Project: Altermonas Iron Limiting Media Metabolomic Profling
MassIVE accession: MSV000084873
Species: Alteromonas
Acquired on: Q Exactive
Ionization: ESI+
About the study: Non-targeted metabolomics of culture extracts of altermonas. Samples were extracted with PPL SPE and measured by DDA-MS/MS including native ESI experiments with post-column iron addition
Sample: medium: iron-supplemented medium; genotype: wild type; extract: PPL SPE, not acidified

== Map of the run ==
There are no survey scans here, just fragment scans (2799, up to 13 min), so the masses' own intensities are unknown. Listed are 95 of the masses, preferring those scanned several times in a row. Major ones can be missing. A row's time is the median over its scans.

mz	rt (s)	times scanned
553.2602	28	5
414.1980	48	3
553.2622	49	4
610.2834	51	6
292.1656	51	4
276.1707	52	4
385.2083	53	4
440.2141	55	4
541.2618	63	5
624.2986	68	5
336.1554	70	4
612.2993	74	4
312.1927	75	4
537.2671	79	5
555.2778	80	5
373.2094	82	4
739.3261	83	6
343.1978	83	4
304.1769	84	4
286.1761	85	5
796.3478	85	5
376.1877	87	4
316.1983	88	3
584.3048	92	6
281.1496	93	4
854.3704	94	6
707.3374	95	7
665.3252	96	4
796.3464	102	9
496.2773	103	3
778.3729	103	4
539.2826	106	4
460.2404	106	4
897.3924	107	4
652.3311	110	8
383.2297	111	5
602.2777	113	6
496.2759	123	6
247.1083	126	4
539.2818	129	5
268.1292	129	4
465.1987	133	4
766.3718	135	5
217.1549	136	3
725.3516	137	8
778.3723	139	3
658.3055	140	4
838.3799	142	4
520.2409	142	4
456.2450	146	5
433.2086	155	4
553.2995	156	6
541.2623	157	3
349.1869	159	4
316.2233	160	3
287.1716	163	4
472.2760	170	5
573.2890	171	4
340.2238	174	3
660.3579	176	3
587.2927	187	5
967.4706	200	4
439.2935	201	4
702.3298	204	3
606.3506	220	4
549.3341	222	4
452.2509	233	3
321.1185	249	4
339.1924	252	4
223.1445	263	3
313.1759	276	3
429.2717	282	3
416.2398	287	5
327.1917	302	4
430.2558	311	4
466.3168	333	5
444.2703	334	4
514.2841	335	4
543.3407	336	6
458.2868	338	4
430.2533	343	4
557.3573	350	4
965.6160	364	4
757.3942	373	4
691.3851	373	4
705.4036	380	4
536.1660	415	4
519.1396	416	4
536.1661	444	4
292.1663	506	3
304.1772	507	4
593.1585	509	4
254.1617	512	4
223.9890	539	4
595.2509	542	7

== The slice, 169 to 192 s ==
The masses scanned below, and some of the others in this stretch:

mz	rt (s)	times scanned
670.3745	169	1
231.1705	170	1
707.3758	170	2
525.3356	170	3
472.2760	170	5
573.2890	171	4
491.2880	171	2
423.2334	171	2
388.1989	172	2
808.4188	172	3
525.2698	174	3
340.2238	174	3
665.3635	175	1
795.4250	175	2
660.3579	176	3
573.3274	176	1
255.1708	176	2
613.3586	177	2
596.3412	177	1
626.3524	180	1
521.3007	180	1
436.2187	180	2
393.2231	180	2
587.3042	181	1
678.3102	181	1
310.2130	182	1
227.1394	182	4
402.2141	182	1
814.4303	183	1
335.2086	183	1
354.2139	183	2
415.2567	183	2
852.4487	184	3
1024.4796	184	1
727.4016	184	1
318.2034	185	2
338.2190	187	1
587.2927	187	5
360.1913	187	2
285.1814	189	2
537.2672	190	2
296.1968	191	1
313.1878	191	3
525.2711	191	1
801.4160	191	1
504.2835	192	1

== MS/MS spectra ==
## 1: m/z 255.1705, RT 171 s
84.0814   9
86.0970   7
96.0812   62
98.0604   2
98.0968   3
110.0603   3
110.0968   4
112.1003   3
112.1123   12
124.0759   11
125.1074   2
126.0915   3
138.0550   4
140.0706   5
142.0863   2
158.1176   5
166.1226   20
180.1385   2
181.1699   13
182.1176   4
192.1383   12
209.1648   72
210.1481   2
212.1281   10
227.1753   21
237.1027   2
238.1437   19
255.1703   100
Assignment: The ion is C13H23N2O3+. Likely class: Carboxylic acids and derivatives.
Assigned peaks: 84.0814 = C5H10N+ loss of C8H13NO3 | 86.0970 = C5H12N+ loss of C8H11NO3 | 96.0812 = C6H10N+ loss of C7H13NO3 | 110.0968 = C7H12N+ loss of C6H11NO3 | 112.1123 = C7H14N+ loss of C6H9NO3 | 124.0759 = C7H10NO+ loss of C6H13NO2 | 138.0550 = C7H8NO2+ loss of C6H15NO | 140.0706 = C7H10NO2+ loss of C6H13NO | 158.1176 = C8H16NO2+ loss of C5H7NO | 166.1226 = C10H16NO+ loss of C3H7NO2 | 181.1699 = C11H21N2+ loss of C2H2O3 | 182.1176 = C10H16NO2+ loss of C3H7NO | 192.1383 = C12H18NO+ loss of CH5NO2 | 209.1648 = C12H21N2O+ loss of CH2O2 | 212.1281 = C11H18NO3+ loss of C2H5N | 227.1753 = C12H23N2O2+ loss of CO | 238.1437 = C13H20NO3+ loss of NH3 | 255.1703 = C13H23N2O3+ (precursor)

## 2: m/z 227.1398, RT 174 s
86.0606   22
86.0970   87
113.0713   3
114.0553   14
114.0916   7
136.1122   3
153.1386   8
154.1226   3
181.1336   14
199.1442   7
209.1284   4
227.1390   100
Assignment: The ion is C11H19N2O3+. Likely class: Carboxylic acids and derivatives.
Assigned peaks: 86.0606 = C4H8NO+ loss of C7H11NO2 | 86.0970 = C5H12N+ loss of C6H7NO3 | 114.0553 = C5H8NO2+ loss of C6H11NO | 114.0916 = C6H12NO+ loss of C5H7NO2 | 153.1386 = C9H17N2+ loss of C2H2O3 | 181.1336 = C10H17N2O+ loss of CH2O2 | 199.1442 = C10H19N2O2+ loss of CO | 209.1284 = C11H17N2O2+ loss of H2O | 227.1390 = C11H19N2O3+ (precursor)

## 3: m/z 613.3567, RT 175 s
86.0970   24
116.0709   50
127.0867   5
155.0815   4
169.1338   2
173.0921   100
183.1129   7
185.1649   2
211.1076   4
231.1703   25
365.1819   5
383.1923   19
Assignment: Ion formula probably C28H49N6O9+.
Assigned peaks: 86.0970 = C5H12N+ | 116.0709 = C5H10NO2+ | 127.0867 = C6H11N2O+ | 155.0815 = C7H11N2O2+ | 173.0921 = C7H13N2O3+ | 183.1129 = C9H15N2O2+ | 231.1703 = C11H23N2O3+ | 383.1923 = C17H27N4O6+

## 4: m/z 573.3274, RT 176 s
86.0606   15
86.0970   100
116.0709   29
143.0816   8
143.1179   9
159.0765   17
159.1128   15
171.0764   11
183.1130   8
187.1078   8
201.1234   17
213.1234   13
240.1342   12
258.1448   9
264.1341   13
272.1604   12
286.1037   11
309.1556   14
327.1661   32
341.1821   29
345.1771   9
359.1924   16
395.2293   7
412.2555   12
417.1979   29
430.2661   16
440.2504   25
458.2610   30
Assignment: Small ions: 171.0764 C7H11N2O3+, 159.0765 C6H11N2O3+, 143.0816 C6H11N2O2+, 116.0709 C5H10NO2+, 86.0970 C5H12N+, 86.0606 C4H8NO+.

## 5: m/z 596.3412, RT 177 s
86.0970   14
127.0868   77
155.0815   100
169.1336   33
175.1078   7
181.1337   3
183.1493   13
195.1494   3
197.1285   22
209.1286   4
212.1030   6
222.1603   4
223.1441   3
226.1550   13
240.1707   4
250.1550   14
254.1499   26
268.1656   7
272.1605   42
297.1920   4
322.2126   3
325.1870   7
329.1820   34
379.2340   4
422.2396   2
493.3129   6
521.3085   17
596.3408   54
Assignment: Ion C27H46N7O8+, likely [M+H]+ of C27H45N7O8; structure open.
Assigned peaks: 86.0970 = C5H12N+ | 127.0868 = C6H11N2O+ | 155.0815 = C7H11N2O2+ | 169.1336 = C9H17N2O+ | 175.1078 = C7H15N2O3+ | 183.1493 = C10H19N2O+ | 197.1285 = C10H17N2O2+ | 212.1030 = C9H14N3O3+ | 226.1550 = C11H20N3O2+ | 240.1707 = C12H22N3O2+ | 250.1550 = C13H20N3O2+ | 254.1499 = C12H20N3O3+ | 268.1656 = C13H22N3O3+ | 272.1605 = C12H22N3O4+ | 329.1820 = C14H25N4O5+ | 493.3129 = C24H41N6O5+ loss of C3H5NO3 | 521.3085 = C25H41N6O6+ loss of C2H5NO2 | 596.3408 = C27H46N7O8+ (precursor)

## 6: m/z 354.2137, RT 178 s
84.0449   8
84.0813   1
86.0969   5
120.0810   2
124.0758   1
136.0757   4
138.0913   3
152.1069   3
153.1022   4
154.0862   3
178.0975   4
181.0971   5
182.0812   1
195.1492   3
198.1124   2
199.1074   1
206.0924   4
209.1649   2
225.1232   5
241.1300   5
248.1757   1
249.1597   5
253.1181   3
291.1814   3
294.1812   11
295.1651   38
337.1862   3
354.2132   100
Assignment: Ion C16H28N5O4+, likely [M+H]+ of C16H27N5O4; structure open. Likely class: Carboxylic acids and derivatives.
Assigned peaks: 84.0449 = C4H6NO+ | 86.0969 = C5H12N+ | 136.0757 = C8H10NO+ | 138.0913 = C8H12NO+ | 152.1069 = C9H14NO+ | 153.1022 = C8H13N2O+ | 154.0862 = C8H12NO2+ | 178.0975 = C9H12N3O+ loss of C7H16N2O3 | 181.0971 = C9H13N2O2+ loss of C7H15N3O2 | 195.1492 = C11H19N2O+ loss of C5H9N3O3 | 198.1124 = C10H16NO3+ loss of C6H12N4O | 206.0924 = C10H12N3O2+ loss of C6H16N2O2 | 209.1649 = C12H21N2O+ loss of C4H7N3O3 | 225.1232 = C11H17N2O3+ loss of C5H11N3O | 241.1300 = C10H17N4O3+ loss of C6H11NO | 249.1597 = C14H21N2O2+ loss of C2H7N3O2 | 253.1181 = C12H17N2O4+ loss of C4H11N3 | 291.1814 = C15H23N4O2+ loss of CH5NO2 | 294.1812 = C15H24N3O3+ loss of CH4N2O | 295.1651 = C15H23N2O4+ loss of CH5N3 | 337.1862 = C16H25N4O4+ loss of NH3 | 354.2132 = C16H28N5O4+ (precursor)

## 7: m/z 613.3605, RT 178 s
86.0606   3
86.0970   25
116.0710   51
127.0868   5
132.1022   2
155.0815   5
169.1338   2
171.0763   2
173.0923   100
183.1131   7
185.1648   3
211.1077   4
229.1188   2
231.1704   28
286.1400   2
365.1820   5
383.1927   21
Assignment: Ion formula probably C28H49N6O9+.
Assigned peaks: 86.0970 = C5H12N+ | 116.0710 = C5H10NO2+ | 127.0868 = C6H11N2O+ | 155.0815 = C7H11N2O2+ | 173.0923 = C7H13N2O3+ | 183.1131 = C9H15N2O2+ | 231.1704 = C11H23N2O3+ | 383.1927 = C17H27N4O6+

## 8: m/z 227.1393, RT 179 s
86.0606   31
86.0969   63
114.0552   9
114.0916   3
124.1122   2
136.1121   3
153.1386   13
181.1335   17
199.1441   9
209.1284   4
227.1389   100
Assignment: The ion is C11H19N2O3+. Likely class: Carboxylic acids and derivatives.
Assigned peaks: 86.0606 = C4H8NO+ loss of C7H11NO2 | 86.0969 = C5H12N+ loss of C6H7NO3 | 114.0552 = C5H8NO2+ loss of C6H11NO | 114.0916 = C6H12NO+ loss of C5H7NO2 | 136.1121 = C9H14N+ loss of C2H5NO3 | 153.1386 = C9H17N2+ loss of C2H2O3 | 181.1335 = C10H17N2O+ loss of CH2O2 | 199.1441 = C10H19N2O2+ loss of CO | 209.1284 = C11H17N2O2+ loss of H2O | 227.1389 = C11H19N2O3+ (precursor)

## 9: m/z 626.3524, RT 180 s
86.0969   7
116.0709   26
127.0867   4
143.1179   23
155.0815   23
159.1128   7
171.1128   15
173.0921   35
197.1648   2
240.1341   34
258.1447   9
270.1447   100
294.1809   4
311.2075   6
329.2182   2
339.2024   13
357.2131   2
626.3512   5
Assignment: Ion C28H48N7O9+, likely [M+H]+ of C28H47N7O9; structure open. Likely class: Polypeptides.
Assigned peaks: 86.0969 = C5H12N+ | 116.0709 = C5H10NO2+ | 127.0867 = C6H11N2O+ | 143.1179 = C7H15N2O+ | 155.0815 = C7H11N2O2+ | 159.1128 = C7H15N2O2+ | 171.1128 = C8H15N2O2+ | 173.0921 = C7H13N2O3+ | 240.1341 = C11H18N3O3+ | 258.1447 = C11H20N3O4+ | 270.1447 = C12H20N3O4+ | 294.1809 = C15H24N3O3+ | 626.3512 = C28H48N7O9+ (precursor)

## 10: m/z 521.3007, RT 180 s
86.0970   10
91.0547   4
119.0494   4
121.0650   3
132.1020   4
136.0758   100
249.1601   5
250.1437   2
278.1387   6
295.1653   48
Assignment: Small ions: 86.0970 C5H12N+. Candidate ion formulas, none certain: C31H41N2O5+ 0.18.

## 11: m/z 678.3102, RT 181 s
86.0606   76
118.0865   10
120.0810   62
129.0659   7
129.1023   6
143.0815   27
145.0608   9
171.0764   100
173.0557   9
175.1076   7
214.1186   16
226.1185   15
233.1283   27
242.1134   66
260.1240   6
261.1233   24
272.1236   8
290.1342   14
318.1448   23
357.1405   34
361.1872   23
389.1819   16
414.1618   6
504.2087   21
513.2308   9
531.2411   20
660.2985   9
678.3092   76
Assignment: Ion C30H44N7O11+, likely [M+H]+ of C30H43N7O11; structure open. Likely class: Polypeptides.
Assigned peaks: 86.0606 = C4H8NO+ | 118.0865 = C5H12NO2+ | 120.0810 = C8H10N+ | 129.0659 = C5H9N2O2+ | 129.1023 = C6H13N2O+ | 143.0815 = C6H11N2O2+ | 145.0608 = C5H9N2O3+ | 171.0764 = C7H11N2O3+ | 173.0557 = C6H9N2O4+ | 175.1076 = C7H15N2O3+ | 214.1186 = C9H16N3O3+ | 226.1185 = C10H16N3O3+ | 233.1283 = C13H17N2O2+ | 242.1134 = C10H16N3O4+ | 260.1240 = C10H18N3O5+ | 261.1233 = C14H17N2O3+ | 272.1236 = C11H18N3O5+ | 290.1342 = C11H20N3O6+ | 414.1618 = C16H24N5O8+ | 504.2087 = C23H30N5O8+ loss of C7H14N2O3 | 531.2411 = C21H35N6O10+ loss of C9H9NO | 660.2985 = C30H42N7O10+ loss of H2O | 678.3092 = C30H44N7O11+ (precursor)

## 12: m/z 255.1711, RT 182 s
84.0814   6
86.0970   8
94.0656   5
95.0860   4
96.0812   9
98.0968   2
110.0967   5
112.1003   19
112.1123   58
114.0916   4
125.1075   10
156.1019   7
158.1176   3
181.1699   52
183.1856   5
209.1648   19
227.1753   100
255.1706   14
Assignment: The ion is C13H23N2O3+. Likely class: Carboxylic acids and derivatives. This scan alone may not settle the call.
Assigned peaks: 84.0814 = C5H10N+ loss of C8H13NO3 | 86.0970 = C5H12N+ loss of C8H11NO3 | 94.0656 = C6H8N+ loss of C7H15NO3 | 96.0812 = C6H10N+ loss of C7H13NO3 | 110.0967 = C7H12N+ loss of C6H11NO3 | 112.1123 = C7H14N+ loss of C6H9NO3 | 114.0916 = C6H12NO+ loss of C7H11NO2 | 125.1075 = C7H13N2+ loss of C6H10O3 | 156.1019 = C8H14NO2+ loss of C5H9NO | 181.1699 = C11H21N2+ loss of C2H2O3 | 183.1856 = C11H23N2+ loss of C2O3 | 209.1648 = C12H21N2O+ loss of CH2O2 | 227.1753 = C12H23N2O2+ loss of CO | 255.1706 = C13H23N2O3+ (precursor)

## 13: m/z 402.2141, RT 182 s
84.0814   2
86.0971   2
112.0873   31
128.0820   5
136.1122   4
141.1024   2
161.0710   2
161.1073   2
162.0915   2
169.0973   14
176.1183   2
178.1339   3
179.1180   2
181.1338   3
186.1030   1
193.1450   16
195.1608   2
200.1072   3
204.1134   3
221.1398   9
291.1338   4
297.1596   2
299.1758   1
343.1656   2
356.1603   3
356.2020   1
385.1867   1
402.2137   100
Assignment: Ion C20H28N5O4+, likely [M+H]+ of C20H27N5O4; structure open. Likely class: Carboxylic acids and derivatives.
Assigned peaks: 84.0814 = C5H10N+ | 86.0971 = C5H12N+ | 112.0873 = C5H10N3+ | 128.0820 = C5H10N3O+ | 136.1122 = C9H14N+ | 141.1024 = C7H13N2O+ | 161.0710 = C9H9N2O+ | 161.1073 = C10H13N2+ | 162.0915 = C10H12NO+ | 169.0973 = C8H13N2O2+ | 176.1183 = C10H14N3+ | 178.1339 = C10H16N3+ | 179.1180 = C10H15N2O+ | 181.1338 = C10H17N2O+ | 193.1450 = C10H17N4+ | 195.1608 = C10H19N4+ | 200.1072 = C13H14NO+ | 204.1134 = C11H14N3O+ loss of C9H14N2O3 | 291.1338 = C15H19N2O4+ loss of C5H9N3 | 297.1596 = C18H21N2O2+ loss of C2H7N3O2 | 299.1758 = C18H23N2O2+ loss of C2H5N3O2 | 343.1656 = C19H23N2O4+ loss of CH5N3 | 356.1603 = C19H22N3O4+ loss of CH6N2 | 385.1867 = C20H25N4O4+ loss of NH3 | 402.2137 = C20H28N5O4+ (precursor)

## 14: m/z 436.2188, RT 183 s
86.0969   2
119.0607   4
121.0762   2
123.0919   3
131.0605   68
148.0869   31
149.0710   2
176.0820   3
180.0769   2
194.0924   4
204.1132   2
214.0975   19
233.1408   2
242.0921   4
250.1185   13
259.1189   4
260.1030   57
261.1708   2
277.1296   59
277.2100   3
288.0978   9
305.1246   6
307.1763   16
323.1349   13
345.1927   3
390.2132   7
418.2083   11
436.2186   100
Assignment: Ion C20H30N5O6+, likely [M+H]+ of C20H29N5O6; structure open. Likely class: Carboxylic acids and derivatives.
Assigned peaks: 119.0607 = C7H7N2+ | 123.0919 = C7H11N2+ | 131.0605 = C8H7N2+ | 148.0869 = C8H10N3+ | 194.0924 = C9H12N3O2+ | 214.0975 = C12H12N3O+ | 242.0921 = C13H12N3O2+ loss of C7H18N2O4 | 250.1185 = C12H16N3O3+ loss of C8H14N2O3 | 260.1030 = C13H14N3O3+ loss of C7H16N2O3 | 277.1296 = C13H17N4O3+ loss of C7H13NO3 | 288.0978 = C14H14N3O4+ loss of C6H16N2O2 | 305.1246 = C14H17N4O4+ loss of C6H13NO2 | 307.1763 = C15H23N4O3+ loss of C5H7NO3 | 323.1349 = C14H19N4O5+ loss of C6H11NO | 390.2132 = C19H28N5O4+ loss of CH2O2 | 418.2083 = C20H28N5O5+ loss of H2O | 436.2186 = C20H30N5O6+ (precursor)

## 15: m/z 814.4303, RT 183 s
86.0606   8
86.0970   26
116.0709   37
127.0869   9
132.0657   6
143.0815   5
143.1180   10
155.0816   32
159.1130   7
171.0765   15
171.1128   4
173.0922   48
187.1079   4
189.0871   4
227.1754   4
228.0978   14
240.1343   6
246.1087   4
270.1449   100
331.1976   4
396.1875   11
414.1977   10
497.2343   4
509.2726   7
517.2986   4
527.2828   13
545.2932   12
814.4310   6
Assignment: Small ions: 173.0922 C7H13N2O3+, 171.0765 C7H11N2O3+, 159.1130 C7H15N2O2+, 143.0815 C6H11N2O2+, 132.0657 C5H10NO3+, 127.0869 C6H11N2O+, 116.0709 C5H10NO2+, 86.0970 C5H12N+, 86.0606 C4H8NO+.

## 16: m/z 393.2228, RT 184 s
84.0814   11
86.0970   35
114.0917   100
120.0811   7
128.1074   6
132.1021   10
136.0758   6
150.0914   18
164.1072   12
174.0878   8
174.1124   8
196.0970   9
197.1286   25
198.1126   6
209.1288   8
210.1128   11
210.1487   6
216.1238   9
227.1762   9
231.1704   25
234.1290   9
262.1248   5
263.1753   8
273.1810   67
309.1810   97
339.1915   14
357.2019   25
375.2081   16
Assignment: Ion formula probably C17H33N2O8+.
Assigned peaks: 84.0814 = C5H10N+ | 86.0970 = C5H12N+ | 114.0917 = C6H12NO+ | 120.0811 = C8H10N+ | 128.1074 = C7H14NO+ | 132.1021 = C6H14NO2+ | 136.0758 = C8H10NO+ | 150.0914 = C9H12NO+ | 164.1072 = C10H14NO+ | 174.1124 = C8H16NO3+ | 196.0970 = C10H14NO3+ | 197.1286 = C10H17N2O2+ loss of C7H16O6 | 198.1126 = C10H16NO3+ loss of C7H17NO5 | 209.1288 = C11H17N2O2+ | 210.1128 = C11H16NO3+ | 210.1487 = C12H20NO2+ loss of C5H13NO6 | 216.1238 = C10H18NO4+ loss of C7H15NO4 | 227.1762 = C12H23N2O2+ loss of C5H10O6 | 231.1704 = C11H23N2O3+ loss of C6H10O5 | 263.1753 = C15H23N2O2+ | 273.1810 = C13H25N2O4+ loss of C4H8O4 | 309.1810 = C16H25N2O4+ | 339.1915 = C17H27N2O5+ loss of 3 H2O | 357.2019 = C17H29N2O6+ loss of 2 H2O

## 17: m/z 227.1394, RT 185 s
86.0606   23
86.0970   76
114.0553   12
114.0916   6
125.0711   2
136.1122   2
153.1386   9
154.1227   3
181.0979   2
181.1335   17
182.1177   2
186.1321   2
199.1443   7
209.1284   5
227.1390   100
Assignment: The ion is C11H19N2O3+. Likely class: Carboxylic acids and derivatives.
Assigned peaks: 86.0606 = C4H8NO+ loss of C7H11NO2 | 86.0970 = C5H12N+ loss of C6H7NO3 | 114.0553 = C5H8NO2+ loss of C6H11NO | 114.0916 = C6H12NO+ loss of C5H7NO2 | 153.1386 = C9H17N2+ loss of C2H2O3 | 181.1335 = C10H17N2O+ loss of CH2O2 | 199.1443 = C10H19N2O2+ loss of CO | 209.1284 = C11H17N2O2+ loss of H2O | 227.1390 = C11H19N2O3+ (precursor)

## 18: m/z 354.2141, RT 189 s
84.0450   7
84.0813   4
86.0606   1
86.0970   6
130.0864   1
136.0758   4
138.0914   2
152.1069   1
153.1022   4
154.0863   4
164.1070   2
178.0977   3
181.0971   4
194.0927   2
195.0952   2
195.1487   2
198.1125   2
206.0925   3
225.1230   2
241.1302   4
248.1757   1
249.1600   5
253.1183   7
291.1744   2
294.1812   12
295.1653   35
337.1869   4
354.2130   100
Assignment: Ion C16H28N5O4+, likely [M+H]+ of C16H27N5O4; structure open. Likely class: Carboxylic acids and derivatives.
Assigned peaks: 84.0450 = C4H6NO+ | 84.0813 = C5H10N+ | 86.0970 = C5H12N+ | 136.0758 = C8H10NO+ | 138.0914 = C8H12NO+ | 153.1022 = C8H13N2O+ | 154.0863 = C8H12NO2+ | 164.1070 = C10H14NO+ loss of C6H14N4O3 | 178.0977 = C9H12N3O+ loss of C7H16N2O3 | 181.0971 = C9H13N2O2+ loss of C7H15N3O2 | 194.0927 = C9H12N3O2+ loss of C7H16N2O2 | 195.1487 = C11H19N2O+ loss of C5H9N3O3 | 198.1125 = C10H16NO3+ loss of C6H12N4O | 206.0925 = C10H12N3O2+ loss of C6H16N2O2 | 225.1230 = C11H17N2O3+ loss of C5H11N3O | 241.1302 = C10H17N4O3+ loss of C6H11NO | 249.1600 = C14H21N2O2+ loss of C2H7N3O2 | 253.1183 = C12H17N2O4+ loss of C4H11N3 | 294.1812 = C15H24N3O3+ loss of CH4N2O | 295.1653 = C15H23N2O4+ loss of CH5N3 | 337.1869 = C16H25N4O4+ loss of NH3 | 354.2130 = C16H28N5O4+ (precursor)

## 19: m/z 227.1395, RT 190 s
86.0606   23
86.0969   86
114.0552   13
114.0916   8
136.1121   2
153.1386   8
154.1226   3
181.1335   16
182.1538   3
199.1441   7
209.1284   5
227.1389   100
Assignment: The ion is C11H19N2O3+. Likely class: Carboxylic acids and derivatives.
Assigned peaks: 86.0606 = C4H8NO+ loss of C7H11NO2 | 86.0969 = C5H12N+ loss of C6H7NO3 | 114.0552 = C5H8NO2+ loss of C6H11NO | 114.0916 = C6H12NO+ loss of C5H7NO2 | 153.1386 = C9H17N2+ loss of C2H2O3 | 181.1335 = C10H17N2O+ loss of CH2O2 | 199.1441 = C10H19N2O2+ loss of CO | 209.1284 = C11H17N2O2+ loss of H2O | 227.1389 = C11H19N2O3+ (precursor)

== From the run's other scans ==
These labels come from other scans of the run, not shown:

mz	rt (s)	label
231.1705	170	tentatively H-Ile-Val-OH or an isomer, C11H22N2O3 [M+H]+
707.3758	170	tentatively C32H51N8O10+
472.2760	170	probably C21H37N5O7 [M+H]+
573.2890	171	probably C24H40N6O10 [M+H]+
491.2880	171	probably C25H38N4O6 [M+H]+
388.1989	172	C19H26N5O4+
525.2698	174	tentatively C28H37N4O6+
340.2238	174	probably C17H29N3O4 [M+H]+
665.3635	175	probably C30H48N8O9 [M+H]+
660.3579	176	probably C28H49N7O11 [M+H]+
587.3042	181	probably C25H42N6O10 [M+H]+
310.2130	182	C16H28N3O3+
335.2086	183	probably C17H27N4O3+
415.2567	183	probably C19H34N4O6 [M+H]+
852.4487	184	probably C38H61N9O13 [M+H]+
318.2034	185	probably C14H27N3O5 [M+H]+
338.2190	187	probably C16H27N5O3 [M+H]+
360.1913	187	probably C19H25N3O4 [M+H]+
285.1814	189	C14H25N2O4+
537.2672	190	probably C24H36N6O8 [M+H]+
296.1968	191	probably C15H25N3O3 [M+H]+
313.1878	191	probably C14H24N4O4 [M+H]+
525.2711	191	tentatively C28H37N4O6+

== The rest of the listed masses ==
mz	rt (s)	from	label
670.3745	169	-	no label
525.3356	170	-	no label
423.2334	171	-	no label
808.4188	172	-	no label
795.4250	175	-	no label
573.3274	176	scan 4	no label
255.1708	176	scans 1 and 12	C13H23N2O3+
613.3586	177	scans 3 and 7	tentatively C28H49N6O9+
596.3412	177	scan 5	probably C27H45N7O8 [M+H]+
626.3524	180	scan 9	probably C28H47N7O9 [M+H]+
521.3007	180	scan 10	no label
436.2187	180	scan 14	probably C20H29N5O6 [M+H]+
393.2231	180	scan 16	tentatively C17H33N2O8+
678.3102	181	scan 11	probably C30H43N7O11 [M+H]+
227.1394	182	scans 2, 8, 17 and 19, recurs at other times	C11H19N2O3+ (perhaps background, or a peak's tail)
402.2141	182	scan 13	probably C20H27N5O4 [M+H]+
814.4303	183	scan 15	no label
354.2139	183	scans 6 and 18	probably C16H27N5O4 [M+H]+
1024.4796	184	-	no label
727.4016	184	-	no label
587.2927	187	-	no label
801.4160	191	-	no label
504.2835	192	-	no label